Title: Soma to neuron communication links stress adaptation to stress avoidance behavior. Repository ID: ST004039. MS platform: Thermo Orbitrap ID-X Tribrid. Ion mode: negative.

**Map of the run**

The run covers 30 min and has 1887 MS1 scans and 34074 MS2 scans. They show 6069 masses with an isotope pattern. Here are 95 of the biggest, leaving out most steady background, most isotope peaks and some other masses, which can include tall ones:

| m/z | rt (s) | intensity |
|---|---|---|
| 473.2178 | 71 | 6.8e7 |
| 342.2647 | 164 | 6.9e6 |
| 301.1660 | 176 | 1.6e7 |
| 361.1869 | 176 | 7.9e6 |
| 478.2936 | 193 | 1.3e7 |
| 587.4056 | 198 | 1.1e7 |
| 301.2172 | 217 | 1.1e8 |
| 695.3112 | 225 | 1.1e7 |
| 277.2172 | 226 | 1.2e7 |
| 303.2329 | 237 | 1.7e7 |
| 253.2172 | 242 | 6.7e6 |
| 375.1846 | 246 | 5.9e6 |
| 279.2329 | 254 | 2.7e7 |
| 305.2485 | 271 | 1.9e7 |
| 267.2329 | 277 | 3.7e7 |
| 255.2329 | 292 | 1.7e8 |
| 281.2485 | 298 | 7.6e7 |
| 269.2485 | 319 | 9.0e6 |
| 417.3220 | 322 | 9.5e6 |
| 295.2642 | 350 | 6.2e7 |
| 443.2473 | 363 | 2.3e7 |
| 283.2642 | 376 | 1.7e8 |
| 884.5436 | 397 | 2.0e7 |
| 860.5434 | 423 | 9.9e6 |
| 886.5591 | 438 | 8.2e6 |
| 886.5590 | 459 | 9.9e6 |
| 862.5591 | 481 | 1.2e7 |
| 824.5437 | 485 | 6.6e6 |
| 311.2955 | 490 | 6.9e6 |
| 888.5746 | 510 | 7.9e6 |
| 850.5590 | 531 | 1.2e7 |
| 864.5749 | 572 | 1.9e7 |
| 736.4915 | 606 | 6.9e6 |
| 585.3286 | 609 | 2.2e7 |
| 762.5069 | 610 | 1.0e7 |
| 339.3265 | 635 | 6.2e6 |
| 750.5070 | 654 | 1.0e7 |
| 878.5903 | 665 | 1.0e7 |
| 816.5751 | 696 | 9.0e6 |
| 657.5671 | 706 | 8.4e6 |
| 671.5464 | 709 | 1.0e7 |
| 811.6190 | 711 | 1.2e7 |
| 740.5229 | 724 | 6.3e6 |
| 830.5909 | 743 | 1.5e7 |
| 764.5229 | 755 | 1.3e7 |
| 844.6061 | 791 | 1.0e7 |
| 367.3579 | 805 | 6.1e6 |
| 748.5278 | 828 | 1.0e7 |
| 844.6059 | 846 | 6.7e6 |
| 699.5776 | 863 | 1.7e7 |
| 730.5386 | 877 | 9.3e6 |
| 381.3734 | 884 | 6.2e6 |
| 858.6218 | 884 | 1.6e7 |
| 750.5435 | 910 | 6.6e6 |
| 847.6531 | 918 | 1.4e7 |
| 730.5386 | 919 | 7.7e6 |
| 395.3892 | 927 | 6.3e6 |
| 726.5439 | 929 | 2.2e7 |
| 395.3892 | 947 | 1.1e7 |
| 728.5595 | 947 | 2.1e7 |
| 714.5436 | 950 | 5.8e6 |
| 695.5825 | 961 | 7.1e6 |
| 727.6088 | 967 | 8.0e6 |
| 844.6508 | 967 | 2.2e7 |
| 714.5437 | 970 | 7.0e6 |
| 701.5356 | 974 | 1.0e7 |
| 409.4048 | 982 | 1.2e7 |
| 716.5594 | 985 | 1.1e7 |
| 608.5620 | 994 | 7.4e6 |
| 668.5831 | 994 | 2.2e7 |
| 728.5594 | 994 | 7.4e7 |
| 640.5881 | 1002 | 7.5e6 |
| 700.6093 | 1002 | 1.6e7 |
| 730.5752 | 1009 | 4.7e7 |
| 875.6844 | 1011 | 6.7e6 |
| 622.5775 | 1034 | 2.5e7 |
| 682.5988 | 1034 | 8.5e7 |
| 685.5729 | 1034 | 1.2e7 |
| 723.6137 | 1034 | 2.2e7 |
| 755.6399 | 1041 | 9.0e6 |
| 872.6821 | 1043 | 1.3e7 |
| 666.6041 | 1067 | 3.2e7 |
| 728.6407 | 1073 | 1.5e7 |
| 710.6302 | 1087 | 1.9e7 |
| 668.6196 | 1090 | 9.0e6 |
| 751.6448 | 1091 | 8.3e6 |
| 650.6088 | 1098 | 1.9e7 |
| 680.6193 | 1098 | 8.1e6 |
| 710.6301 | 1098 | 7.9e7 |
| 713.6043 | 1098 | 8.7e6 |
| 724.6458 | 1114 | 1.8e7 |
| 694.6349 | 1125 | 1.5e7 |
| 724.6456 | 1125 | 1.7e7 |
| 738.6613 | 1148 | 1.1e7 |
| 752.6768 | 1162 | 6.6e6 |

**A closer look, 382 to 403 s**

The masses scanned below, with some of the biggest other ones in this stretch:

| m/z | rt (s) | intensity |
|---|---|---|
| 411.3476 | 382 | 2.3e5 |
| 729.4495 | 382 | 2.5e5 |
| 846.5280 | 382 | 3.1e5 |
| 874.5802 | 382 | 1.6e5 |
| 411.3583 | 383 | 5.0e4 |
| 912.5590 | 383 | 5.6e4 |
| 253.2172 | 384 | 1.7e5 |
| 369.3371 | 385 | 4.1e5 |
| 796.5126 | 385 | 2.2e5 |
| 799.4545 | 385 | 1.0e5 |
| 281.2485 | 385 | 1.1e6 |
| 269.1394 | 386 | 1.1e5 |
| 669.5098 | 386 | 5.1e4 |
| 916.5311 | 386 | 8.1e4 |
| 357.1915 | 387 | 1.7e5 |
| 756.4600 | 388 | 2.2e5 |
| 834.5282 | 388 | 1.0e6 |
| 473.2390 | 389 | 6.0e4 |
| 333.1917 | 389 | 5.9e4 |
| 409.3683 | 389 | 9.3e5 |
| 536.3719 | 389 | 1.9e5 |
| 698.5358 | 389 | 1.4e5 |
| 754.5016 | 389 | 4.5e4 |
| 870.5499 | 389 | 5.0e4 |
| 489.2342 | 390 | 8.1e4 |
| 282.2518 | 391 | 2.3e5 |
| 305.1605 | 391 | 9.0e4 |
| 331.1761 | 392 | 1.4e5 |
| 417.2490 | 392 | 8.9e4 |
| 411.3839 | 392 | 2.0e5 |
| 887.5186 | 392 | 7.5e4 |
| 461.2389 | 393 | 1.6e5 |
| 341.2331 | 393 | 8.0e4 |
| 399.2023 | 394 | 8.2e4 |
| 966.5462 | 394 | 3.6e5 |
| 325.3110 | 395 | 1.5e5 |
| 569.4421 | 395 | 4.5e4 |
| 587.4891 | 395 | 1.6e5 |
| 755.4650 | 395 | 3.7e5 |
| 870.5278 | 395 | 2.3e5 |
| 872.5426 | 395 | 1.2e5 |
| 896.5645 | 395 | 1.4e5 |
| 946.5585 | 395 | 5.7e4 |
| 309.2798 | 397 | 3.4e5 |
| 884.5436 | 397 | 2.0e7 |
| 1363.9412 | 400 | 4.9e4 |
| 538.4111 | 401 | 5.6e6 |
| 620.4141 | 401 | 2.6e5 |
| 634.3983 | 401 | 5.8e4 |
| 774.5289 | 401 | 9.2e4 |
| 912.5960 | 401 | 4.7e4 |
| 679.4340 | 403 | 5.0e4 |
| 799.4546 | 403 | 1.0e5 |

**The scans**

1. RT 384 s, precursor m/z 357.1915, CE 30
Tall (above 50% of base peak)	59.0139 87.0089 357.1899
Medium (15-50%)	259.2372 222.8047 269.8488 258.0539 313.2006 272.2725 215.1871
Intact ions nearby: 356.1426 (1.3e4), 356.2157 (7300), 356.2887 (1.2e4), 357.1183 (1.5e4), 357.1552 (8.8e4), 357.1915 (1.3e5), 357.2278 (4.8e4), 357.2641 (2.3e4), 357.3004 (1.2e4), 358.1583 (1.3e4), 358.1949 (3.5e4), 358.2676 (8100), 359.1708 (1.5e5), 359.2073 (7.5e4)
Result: Ion formula probably C18H29O7-. The spectrum may be mixed.

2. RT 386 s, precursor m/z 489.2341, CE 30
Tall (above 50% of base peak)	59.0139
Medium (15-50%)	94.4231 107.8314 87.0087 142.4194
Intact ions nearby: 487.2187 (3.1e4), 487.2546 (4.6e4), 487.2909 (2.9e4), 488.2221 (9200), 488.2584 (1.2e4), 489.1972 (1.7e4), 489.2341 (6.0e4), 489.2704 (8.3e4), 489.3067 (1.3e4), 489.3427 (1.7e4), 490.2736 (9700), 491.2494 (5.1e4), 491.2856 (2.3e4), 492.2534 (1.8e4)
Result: Ion formula probably C23H37O11-. A better scan would help confirm this. Confidence 0.71. The spectrum may be mixed.
Fragment ions: 59.0139 C2H3O2-; 87.0087 C3H3O3-

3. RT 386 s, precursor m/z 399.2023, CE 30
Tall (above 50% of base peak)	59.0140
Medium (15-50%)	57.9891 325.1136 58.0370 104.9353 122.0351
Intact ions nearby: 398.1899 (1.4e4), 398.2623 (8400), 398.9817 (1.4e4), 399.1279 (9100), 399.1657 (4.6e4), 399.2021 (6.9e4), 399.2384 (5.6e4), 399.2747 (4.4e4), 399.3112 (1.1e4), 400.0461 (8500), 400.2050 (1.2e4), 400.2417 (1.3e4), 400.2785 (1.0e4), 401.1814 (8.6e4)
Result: Ion formula probably C20H31O8-. A better scan would help confirm this. Much of the strong signal is not assigned to this ion. The spectrum may be mixed.

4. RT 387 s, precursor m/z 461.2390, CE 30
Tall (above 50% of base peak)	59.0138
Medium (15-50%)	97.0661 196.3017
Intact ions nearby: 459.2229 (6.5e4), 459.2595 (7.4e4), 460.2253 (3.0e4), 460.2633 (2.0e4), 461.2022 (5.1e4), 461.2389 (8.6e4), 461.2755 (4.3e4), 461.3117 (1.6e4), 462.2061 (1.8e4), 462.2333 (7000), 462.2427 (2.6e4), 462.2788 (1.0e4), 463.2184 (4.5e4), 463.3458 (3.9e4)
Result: Ion formula C22H37O10-; adduct and structure open. Confidence 1.00. The spectrum may be mixed.
Fragment ions: 59.0138 C2H3O2-; 97.0661 C6H9O-

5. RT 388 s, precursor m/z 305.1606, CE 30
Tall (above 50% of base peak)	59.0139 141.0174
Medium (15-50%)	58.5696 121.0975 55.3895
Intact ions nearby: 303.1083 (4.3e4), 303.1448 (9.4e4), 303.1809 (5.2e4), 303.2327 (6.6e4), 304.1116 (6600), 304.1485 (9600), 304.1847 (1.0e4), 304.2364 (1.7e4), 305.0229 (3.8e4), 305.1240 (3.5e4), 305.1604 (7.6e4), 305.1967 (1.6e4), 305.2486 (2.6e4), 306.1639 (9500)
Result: Ion formula probably C14H25O7-. A better scan would help confirm this. Much of the strong signal is not assigned to this ion. The spectrum may be mixed.

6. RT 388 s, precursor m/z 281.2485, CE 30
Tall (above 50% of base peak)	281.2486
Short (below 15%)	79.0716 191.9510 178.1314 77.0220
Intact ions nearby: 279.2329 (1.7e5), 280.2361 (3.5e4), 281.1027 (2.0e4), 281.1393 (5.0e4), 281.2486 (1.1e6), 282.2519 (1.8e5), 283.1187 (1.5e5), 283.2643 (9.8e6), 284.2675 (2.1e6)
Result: Ion formula probably C18H33O2-. A better scan would help confirm this.

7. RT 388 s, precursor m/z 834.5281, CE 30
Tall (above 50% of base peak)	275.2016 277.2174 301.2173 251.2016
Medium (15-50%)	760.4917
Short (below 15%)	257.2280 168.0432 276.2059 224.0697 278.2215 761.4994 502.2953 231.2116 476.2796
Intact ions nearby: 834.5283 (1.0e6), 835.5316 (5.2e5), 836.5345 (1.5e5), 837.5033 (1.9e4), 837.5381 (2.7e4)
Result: Level 3: PC 36:7 | C44H74NO8P | [M+CH3COO]-.
Fragment ions: 168.0432 C4H11NO4P-; 224.0697 C7H15NO5P-; 231.2116 C17H27-; 251.2016 C16H27O2-; 257.2280 C19H29-; 275.2016 C18H27O2-; 277.2174 C18H29O2-; 301.2173 C20H29O2-; 476.2796 C23H43NO7P-; 502.2953 C25H45NO7P-; 760.4917 C43H71NO8P- (loss of C3H6O2)

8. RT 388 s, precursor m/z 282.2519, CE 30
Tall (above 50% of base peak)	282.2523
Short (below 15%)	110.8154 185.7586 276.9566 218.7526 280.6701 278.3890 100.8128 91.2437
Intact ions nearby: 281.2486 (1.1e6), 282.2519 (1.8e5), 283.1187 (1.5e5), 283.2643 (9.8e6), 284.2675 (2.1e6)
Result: Ion formula probably C18H33O2-. The selected precursor is its M+1 isotope peak.

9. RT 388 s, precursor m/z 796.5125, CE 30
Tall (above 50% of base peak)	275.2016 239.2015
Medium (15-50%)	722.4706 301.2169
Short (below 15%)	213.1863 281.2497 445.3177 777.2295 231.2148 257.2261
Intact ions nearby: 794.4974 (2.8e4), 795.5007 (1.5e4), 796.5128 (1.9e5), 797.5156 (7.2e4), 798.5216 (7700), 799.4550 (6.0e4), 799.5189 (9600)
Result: Ion formula probably C43H75NO10P-.
Fragment ions: 213.1863 C13H25O2-; 239.2015 C15H27O2-; 275.2016 C18H27O2-; 301.2169 C20H29O2-; 445.3177 C24H45O7-

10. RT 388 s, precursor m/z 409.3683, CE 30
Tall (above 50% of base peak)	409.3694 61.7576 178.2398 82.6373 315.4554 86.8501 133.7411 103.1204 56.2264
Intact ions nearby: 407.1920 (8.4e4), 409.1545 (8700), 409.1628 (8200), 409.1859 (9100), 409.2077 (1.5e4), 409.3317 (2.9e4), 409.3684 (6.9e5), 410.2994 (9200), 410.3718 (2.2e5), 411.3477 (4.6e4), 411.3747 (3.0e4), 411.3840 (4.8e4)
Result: Ion formula probably C26H49O3-. A better scan would help confirm this. Much of the strong signal is not assigned to this ion.

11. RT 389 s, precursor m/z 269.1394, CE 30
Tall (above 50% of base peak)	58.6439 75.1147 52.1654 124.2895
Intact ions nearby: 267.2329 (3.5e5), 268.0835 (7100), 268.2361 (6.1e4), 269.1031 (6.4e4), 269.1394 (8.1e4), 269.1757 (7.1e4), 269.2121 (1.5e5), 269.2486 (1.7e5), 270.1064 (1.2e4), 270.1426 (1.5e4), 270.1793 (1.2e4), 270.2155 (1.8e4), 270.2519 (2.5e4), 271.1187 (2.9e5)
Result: Ion formula probably C14H21O5-. A better scan would help confirm this. The spectrum may be mixed.

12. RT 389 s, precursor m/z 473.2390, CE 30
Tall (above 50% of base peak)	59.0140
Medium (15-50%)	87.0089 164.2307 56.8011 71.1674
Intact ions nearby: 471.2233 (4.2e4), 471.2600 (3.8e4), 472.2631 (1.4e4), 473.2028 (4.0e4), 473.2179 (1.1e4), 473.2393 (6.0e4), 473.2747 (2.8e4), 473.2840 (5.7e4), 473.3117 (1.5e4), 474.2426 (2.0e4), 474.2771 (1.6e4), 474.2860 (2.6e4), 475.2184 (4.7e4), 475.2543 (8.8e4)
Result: Ion formula probably C23H37O10-. This ion alone may not settle the call. Confidence 0.72. The spectrum may be mixed.
Fragment ions: 59.0140 C2H3O2-; 87.0089 C3H3O3-

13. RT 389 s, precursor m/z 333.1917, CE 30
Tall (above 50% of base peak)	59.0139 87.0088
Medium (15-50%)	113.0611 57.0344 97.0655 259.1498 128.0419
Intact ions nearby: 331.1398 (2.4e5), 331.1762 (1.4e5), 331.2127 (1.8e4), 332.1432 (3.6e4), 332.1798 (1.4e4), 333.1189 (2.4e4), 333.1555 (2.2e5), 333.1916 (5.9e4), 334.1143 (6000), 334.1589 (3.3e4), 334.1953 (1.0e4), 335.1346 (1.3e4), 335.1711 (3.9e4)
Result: Ion formula probably C16H29O7-. Confidence 0.52. The spectrum may be mixed.
Fragment ions: 57.0344 C3H5O-; 59.0139 C2H3O2-; 87.0088 C3H3O3-; 97.0655 C6H9O-; 113.0611 C6H9O2-

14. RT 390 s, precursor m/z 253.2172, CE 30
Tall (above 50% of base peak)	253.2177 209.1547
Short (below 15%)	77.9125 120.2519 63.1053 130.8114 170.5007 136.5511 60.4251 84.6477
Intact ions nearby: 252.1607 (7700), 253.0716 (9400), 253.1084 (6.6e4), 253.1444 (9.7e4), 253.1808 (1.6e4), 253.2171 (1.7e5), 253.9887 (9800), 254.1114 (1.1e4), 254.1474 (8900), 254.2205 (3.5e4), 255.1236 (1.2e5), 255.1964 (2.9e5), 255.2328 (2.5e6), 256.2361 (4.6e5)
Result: Ion formula C16H29O2-; adduct and structure open. A better scan would help confirm this. The spectrum may be mixed.

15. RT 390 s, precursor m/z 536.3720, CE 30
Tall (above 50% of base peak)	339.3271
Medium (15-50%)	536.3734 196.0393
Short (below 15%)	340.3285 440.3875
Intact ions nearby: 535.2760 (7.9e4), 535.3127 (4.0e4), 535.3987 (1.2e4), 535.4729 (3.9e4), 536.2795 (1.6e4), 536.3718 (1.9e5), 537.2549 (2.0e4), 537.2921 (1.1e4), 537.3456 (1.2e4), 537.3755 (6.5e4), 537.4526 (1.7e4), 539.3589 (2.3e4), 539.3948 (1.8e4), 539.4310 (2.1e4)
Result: Level 3: LPE 22:0 | C27H56NO7P | [M-H]-.
Fragment ions: 339.3271 C22H43O2-; 536.3734 C27H55NO7P- (precursor)

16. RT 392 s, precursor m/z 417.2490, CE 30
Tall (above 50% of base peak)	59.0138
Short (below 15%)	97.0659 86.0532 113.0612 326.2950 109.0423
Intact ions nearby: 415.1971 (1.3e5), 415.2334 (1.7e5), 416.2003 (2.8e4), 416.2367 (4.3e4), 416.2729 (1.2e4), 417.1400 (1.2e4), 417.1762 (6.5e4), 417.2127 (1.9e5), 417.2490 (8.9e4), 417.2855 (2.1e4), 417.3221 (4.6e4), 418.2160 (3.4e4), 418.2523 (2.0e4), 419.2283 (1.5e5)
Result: Ion formula C21H37O8-; adduct and structure open. Confidence 0.97.
Fragment ions: 59.0138 C2H3O2-; 97.0659 C6H9O-; 113.0612 C6H9O2-

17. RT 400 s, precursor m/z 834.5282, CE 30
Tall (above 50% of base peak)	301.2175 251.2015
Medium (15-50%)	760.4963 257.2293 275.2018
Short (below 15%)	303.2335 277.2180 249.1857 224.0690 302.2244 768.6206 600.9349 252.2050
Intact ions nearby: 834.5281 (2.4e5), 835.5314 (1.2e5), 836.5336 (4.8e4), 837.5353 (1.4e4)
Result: PC 16:2_20:5, C44H74NO8P, [M+CH3COO]-; phosphatidylcholine by its class-specific fragments.
Fragment ions: 224.0690 C7H15NO5P-; 249.1857 C16H25O2-; 251.2015 C16H27O2-; 275.2018 C18H27O2-; 277.2180 C18H29O2-; 301.2175 C20H29O2-; 303.2335 C20H31O2-

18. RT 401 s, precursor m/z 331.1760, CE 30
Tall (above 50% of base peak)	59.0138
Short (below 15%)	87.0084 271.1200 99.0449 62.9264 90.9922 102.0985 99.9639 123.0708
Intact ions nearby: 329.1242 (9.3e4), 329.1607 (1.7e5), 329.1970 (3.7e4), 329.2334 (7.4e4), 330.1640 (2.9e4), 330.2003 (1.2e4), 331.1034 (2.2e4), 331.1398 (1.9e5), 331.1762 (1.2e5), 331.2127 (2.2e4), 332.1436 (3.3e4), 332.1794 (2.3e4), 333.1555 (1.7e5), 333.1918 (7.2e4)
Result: Ion formula C16H27O7-; adduct and structure open. Confidence 0.98.
Fragment ions: 59.0138 C2H3O2-; 87.0084 C3H3O3-; 99.0449 C5H7O2-

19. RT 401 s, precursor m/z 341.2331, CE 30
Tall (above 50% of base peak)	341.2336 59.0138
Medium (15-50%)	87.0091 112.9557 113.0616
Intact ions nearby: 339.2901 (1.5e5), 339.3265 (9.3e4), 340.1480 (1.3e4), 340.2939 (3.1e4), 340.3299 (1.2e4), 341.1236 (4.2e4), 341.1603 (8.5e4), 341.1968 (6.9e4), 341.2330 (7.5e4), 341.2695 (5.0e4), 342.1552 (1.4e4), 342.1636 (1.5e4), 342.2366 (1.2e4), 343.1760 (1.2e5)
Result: Ion formula C19H33O5-; adduct and structure open. Confidence 0.98.
Fragment ions: 59.0138 C2H3O2-; 87.0091 C3H3O3-; 113.0616 C6H9O2-; 341.2336 C19H33O5- (precursor)

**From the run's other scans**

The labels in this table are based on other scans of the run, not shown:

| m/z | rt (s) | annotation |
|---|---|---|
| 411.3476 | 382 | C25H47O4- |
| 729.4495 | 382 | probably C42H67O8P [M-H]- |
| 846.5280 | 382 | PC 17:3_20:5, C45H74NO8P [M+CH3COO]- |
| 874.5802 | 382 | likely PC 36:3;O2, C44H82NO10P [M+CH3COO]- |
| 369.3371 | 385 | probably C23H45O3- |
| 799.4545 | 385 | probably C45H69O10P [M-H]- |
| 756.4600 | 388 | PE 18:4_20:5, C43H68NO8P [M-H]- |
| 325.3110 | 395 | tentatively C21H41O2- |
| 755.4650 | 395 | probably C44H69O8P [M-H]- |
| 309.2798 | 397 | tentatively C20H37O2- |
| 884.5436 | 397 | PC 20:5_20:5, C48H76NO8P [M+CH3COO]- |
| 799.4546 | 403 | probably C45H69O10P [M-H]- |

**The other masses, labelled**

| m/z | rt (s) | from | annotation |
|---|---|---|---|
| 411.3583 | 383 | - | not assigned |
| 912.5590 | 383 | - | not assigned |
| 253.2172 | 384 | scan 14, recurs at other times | probably C16H29O2- (the spectrum may be mixed) (perhaps background, or a peak's tail) |
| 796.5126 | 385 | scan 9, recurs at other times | tentatively C43H75NO10P- (perhaps background, or a peak's tail) |
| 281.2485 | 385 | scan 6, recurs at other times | tentatively C18H33O2- (perhaps background, or a peak's tail) |
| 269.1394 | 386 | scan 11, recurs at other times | tentatively C14H21O5- (the spectrum may be mixed) (perhaps background, or a peak's tail) |
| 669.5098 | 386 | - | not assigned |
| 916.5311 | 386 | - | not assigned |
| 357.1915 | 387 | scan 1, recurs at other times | tentatively C18H29O7- (the spectrum may be mixed) (perhaps background, or a peak's tail) |
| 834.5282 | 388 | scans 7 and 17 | PC 36:7, C44H74NO8P [M+CH3COO]- |
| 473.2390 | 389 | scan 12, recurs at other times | tentatively C23H37O10- (the spectrum may be mixed) (perhaps background, or a peak's tail) |
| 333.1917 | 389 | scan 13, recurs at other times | tentatively C16H29O7- (the spectrum may be mixed) (perhaps background, or a peak's tail) |
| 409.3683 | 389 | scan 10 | tentatively C26H49O3- (the spectrum may be mixed) |
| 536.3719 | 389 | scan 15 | LPE 22:0, C27H56NO7P [M-H]- |
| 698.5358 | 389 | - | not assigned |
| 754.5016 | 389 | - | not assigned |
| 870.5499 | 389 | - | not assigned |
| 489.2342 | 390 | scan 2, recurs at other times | tentatively C23H37O11- (the spectrum may be mixed) (perhaps background, or a peak's tail) |
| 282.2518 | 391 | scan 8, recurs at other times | perhaps an isotope peak of C18H33O2- (perhaps background, or a peak's tail) |
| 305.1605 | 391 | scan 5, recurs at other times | tentatively C14H25O7- (the spectrum may be mixed) (perhaps background, or a peak's tail) |
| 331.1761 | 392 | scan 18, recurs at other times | C16H27O7- (perhaps background, or a peak's tail) |
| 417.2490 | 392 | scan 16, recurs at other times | C21H37O8- (perhaps background, or a peak's tail) |
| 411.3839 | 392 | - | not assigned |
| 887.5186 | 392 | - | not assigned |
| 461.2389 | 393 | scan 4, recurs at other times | C22H37O10- (the spectrum may be mixed) (perhaps background, or a peak's tail) |
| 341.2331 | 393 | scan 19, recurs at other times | C19H33O5- (perhaps background, or a peak's tail) |
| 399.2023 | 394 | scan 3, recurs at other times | tentatively C20H31O8- (the spectrum may be mixed) (perhaps background, or a peak's tail) |
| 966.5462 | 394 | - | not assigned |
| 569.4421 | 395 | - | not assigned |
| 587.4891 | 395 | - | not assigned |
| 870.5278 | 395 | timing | probably [M+HCOO]- of the molecule that gives 884.5436 (PC 20:5_20:5) |
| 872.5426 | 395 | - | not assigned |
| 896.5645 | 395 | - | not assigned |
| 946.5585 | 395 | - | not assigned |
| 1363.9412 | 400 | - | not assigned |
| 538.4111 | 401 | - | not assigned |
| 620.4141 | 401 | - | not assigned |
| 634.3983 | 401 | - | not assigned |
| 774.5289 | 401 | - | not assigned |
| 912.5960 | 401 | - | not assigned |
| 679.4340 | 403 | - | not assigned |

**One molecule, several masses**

- At 397 s, 2 masses probably come from one molecule, PC 20:5_20:5 (C48H76NO8P): 884.5436 [M+CH3COO]- and 870.5278 [M+HCOO]-.